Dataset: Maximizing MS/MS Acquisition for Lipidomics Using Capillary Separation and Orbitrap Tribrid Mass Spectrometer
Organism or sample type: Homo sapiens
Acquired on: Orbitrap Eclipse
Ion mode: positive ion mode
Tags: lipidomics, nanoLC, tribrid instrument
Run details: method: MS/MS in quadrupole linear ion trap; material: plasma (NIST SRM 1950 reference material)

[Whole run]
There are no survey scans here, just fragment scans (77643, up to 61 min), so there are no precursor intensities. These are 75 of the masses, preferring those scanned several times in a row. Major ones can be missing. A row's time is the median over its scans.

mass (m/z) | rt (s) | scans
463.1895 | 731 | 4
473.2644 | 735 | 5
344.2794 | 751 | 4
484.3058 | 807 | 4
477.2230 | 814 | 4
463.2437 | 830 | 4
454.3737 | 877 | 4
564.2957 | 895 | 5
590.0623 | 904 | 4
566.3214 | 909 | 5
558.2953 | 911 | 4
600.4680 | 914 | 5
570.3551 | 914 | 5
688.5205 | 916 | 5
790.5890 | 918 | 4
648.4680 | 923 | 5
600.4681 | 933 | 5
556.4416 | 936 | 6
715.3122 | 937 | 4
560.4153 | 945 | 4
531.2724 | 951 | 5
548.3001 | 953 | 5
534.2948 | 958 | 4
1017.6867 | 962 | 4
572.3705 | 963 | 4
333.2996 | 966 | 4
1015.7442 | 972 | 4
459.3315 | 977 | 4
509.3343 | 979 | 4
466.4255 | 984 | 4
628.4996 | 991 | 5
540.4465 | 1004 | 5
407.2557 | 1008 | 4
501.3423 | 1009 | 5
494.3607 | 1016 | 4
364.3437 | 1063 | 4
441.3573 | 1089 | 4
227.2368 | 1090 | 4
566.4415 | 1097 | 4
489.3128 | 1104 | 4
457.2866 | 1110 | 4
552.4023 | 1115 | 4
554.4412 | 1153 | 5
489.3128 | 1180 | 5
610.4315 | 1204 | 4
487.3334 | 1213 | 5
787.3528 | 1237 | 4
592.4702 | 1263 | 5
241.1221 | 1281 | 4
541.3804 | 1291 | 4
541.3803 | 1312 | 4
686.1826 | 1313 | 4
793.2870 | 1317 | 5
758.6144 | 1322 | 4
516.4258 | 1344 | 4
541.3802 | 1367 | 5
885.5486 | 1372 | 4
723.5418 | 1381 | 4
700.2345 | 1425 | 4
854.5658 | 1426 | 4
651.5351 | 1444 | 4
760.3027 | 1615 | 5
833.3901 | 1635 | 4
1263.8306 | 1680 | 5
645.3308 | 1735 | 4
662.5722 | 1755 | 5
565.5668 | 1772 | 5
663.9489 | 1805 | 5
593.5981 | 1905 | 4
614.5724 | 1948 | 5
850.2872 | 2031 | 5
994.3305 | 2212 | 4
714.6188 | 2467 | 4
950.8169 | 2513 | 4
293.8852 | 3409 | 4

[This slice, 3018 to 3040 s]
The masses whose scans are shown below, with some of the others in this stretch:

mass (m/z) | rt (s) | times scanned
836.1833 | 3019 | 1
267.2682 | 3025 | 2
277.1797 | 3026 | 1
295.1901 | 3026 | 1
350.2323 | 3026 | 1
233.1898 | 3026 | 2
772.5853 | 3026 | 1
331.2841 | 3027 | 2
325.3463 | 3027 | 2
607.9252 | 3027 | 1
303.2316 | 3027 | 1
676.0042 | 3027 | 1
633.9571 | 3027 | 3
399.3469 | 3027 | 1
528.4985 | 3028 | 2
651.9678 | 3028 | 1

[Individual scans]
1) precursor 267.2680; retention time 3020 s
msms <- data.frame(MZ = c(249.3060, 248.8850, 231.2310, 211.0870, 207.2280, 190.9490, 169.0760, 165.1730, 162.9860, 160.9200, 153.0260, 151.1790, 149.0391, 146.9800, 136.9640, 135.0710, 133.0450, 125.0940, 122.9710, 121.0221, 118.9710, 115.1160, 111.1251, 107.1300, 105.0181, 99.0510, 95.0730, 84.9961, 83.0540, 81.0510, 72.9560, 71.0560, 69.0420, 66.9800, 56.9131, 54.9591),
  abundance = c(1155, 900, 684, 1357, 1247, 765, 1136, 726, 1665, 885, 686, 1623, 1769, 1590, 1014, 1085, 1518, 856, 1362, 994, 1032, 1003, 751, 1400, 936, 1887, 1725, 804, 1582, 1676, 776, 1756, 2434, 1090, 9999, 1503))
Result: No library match. No confident formula.

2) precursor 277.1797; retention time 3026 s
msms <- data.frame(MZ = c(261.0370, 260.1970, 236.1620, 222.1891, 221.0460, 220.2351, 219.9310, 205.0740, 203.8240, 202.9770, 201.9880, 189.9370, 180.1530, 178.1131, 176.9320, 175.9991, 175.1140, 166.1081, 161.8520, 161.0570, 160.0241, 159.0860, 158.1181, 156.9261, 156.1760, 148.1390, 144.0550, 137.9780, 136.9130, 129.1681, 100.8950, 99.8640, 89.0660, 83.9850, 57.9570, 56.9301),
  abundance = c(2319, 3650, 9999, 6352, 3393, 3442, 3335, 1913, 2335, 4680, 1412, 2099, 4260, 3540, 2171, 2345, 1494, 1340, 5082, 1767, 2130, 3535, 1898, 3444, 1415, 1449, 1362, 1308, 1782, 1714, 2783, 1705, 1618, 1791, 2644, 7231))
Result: Best ion formula, uncertain: C17H25O3+. This ion alone may not settle the call. Much of the strong signal is not assigned to this ion.

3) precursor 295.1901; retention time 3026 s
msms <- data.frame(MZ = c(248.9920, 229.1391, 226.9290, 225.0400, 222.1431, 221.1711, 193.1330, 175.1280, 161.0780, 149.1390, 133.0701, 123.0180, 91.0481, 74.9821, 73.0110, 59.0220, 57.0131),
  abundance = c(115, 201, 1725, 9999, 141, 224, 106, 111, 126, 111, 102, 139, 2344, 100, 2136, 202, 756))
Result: Likely siloxane background ion. This scan alone may not settle the call. Confidence 0.93.

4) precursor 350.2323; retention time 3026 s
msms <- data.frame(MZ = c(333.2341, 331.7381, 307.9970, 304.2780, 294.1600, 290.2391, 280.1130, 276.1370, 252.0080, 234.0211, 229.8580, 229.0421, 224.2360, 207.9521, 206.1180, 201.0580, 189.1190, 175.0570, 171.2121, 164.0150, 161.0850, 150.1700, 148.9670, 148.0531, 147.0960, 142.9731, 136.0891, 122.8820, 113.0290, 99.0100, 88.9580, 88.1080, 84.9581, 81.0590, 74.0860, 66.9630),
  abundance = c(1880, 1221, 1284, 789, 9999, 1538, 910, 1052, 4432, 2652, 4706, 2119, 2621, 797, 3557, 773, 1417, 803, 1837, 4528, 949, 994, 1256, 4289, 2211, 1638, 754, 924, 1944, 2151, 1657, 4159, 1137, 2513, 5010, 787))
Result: Best ion formula, uncertain: C20H32NO4+. Much of the strong signal is not assigned to this ion.

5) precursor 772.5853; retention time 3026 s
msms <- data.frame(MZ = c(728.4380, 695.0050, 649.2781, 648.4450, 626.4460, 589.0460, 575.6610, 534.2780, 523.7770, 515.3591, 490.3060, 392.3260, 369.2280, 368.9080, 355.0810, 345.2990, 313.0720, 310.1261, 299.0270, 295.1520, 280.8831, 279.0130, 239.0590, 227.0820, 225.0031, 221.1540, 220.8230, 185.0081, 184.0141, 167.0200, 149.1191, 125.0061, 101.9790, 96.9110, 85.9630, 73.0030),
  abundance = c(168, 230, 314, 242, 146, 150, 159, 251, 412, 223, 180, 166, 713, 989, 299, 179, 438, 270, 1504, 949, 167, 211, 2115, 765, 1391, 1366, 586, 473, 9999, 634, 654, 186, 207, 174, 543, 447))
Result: Best ion formula, uncertain: C43H83NO8P+.
Peaks: 227.0820 = C11H16O3P+

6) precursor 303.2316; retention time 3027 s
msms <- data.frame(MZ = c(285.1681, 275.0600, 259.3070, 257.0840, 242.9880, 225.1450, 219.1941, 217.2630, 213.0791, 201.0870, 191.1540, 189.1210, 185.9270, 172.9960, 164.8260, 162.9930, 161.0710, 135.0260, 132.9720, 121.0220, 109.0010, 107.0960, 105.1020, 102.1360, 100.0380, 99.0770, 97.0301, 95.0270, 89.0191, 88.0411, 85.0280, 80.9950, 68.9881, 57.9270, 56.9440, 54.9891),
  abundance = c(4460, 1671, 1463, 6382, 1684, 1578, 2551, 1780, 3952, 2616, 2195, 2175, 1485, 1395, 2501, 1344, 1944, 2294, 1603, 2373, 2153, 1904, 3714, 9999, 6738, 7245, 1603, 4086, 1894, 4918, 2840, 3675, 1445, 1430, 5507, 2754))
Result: Best ion formula, uncertain: C20H31O2+. Much of the strong signal is not assigned to this ion.

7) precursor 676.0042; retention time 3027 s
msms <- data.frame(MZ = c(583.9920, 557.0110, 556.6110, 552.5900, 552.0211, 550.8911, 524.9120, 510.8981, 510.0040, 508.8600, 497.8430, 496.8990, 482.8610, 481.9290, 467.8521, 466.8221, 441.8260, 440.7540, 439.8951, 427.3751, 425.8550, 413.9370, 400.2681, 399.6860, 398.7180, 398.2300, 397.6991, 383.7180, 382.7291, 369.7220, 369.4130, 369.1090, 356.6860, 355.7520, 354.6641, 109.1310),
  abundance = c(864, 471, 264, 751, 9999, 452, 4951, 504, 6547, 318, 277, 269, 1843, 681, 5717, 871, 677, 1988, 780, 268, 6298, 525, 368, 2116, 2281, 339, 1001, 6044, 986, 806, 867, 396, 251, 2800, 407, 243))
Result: Likely inorganic or metal-containing ion. Confidence 0.65.

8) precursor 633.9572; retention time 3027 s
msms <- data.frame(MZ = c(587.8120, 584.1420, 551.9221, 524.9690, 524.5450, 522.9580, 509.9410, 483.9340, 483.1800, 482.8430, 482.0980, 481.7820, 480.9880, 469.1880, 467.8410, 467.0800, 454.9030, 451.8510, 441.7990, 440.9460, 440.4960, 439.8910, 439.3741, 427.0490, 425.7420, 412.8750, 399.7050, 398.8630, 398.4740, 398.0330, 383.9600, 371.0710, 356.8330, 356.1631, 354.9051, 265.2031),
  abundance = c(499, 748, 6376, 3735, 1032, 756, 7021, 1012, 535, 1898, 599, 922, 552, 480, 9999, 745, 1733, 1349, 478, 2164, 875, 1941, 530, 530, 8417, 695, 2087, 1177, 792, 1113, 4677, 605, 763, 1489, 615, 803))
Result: Likely inorganic or metal-containing ion. Confidence 0.65.

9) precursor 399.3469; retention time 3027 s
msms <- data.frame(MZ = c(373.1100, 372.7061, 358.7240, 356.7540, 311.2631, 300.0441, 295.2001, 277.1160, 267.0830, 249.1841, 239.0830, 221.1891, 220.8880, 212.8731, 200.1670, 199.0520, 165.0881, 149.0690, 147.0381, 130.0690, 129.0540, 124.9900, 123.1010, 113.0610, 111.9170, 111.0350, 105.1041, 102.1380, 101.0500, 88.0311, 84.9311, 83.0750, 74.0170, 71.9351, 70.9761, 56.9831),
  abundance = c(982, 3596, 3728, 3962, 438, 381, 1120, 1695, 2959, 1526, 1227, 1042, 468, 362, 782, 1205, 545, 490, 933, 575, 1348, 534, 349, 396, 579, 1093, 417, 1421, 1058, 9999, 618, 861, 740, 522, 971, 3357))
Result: Best ion formula, uncertain: C24H47O4+. Much of the strong signal is not assigned to this ion.

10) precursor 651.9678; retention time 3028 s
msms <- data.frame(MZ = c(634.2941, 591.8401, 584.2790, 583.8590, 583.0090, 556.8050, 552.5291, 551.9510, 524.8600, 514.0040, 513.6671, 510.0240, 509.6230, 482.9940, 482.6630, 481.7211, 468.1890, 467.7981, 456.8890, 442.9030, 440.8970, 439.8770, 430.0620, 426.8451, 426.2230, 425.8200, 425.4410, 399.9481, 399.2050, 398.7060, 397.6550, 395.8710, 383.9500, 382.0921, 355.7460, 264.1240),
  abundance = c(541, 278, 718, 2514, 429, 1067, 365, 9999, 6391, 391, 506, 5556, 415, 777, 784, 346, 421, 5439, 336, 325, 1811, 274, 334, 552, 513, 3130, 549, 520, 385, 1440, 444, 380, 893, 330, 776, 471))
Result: Likely inorganic or metal-containing ion. Confidence 0.65.

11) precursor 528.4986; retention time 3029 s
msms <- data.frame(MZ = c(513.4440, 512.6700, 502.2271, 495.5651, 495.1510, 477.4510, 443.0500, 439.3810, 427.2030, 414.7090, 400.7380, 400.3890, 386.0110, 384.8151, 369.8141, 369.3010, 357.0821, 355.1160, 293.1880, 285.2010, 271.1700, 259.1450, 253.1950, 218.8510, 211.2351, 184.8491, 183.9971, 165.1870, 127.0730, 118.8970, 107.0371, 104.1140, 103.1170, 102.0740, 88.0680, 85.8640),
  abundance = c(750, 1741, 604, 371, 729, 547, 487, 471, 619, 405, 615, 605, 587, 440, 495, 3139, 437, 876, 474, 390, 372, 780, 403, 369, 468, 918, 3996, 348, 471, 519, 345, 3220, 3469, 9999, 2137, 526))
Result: Best ion formula, uncertain: C32H66NO4+. Much of the strong signal is not assigned to this ion.

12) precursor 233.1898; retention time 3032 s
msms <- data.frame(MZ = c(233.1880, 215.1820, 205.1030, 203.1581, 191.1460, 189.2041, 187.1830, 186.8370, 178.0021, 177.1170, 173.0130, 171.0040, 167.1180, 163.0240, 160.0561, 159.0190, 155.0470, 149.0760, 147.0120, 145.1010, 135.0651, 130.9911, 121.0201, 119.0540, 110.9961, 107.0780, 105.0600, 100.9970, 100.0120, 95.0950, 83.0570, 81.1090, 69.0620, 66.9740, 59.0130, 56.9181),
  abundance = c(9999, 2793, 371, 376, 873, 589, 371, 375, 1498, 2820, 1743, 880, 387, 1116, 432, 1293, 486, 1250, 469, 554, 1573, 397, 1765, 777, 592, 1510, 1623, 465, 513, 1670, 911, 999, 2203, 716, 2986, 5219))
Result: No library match. No confident formula.

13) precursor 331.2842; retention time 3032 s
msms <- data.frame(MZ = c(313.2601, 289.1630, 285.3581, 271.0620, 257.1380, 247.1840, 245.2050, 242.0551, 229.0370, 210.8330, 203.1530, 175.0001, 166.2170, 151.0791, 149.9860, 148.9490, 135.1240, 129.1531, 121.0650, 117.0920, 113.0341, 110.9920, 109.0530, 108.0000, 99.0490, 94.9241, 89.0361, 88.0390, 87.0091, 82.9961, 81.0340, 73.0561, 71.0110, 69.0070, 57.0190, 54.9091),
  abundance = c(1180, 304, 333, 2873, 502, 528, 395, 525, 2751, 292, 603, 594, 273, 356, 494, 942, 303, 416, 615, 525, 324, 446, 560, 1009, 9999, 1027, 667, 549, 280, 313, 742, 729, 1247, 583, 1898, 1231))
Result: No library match. No confident formula.

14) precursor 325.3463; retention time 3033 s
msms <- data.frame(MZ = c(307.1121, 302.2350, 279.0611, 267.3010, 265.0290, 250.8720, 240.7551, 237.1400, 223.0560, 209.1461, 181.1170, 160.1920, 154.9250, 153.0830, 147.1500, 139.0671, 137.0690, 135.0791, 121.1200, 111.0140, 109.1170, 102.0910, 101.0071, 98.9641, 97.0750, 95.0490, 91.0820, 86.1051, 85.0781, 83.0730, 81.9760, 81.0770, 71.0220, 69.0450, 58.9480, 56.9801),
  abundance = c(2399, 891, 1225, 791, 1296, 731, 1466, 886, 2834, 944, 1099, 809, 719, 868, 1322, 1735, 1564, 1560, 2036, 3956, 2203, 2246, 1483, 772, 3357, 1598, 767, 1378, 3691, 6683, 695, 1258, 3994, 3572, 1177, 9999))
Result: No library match. No confident formula.

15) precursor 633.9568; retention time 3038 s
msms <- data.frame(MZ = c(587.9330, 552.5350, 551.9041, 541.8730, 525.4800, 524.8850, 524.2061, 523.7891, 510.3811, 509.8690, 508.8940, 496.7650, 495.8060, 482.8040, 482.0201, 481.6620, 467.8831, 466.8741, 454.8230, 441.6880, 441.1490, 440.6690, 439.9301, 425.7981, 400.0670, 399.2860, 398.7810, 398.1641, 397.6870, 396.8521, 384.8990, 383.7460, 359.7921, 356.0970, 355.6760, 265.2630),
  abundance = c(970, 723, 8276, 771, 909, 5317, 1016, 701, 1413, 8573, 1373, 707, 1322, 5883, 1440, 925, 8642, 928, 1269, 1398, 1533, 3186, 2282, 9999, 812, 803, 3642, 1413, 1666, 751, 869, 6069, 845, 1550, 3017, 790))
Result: Likely inorganic or metal-containing ion. Confidence 0.65.

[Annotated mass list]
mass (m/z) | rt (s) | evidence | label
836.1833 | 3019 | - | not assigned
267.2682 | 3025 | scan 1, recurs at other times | not assigned (perhaps background, or a peak's tail)
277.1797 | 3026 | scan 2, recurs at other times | tentatively C17H25O3+ (the spectrum may be mixed) (perhaps background, or a peak's tail)
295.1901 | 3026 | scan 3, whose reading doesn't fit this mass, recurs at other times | not assigned (perhaps background, or a peak's tail)
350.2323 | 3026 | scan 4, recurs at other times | tentatively C20H32NO4+ (the spectrum may be mixed) (perhaps background, or a peak's tail)
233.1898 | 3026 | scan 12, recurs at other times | not assigned (perhaps background, or a peak's tail)
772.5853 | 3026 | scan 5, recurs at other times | tentatively C43H83NO8P+ (perhaps background, or a peak's tail)
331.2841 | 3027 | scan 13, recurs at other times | not assigned (perhaps background, or a peak's tail)
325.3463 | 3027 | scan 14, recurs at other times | not assigned (perhaps background, or a peak's tail)
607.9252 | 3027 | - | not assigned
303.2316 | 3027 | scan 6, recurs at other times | tentatively C20H31O2+ (the spectrum may be mixed) (perhaps background, or a peak's tail)
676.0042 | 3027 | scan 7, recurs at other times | probably an inorganic or metal-containing ion (perhaps background, or a peak's tail)
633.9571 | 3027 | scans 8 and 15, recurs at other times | probably an inorganic or metal-containing ion (perhaps background, or a peak's tail)
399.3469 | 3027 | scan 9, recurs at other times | tentatively C24H47O4+ (the spectrum may be mixed) (perhaps background, or a peak's tail)
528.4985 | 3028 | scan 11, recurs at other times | tentatively C32H66NO4+ (the spectrum may be mixed) (perhaps background, or a peak's tail)
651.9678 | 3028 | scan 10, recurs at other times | probably an inorganic or metal-containing ion (perhaps background, or a peak's tail)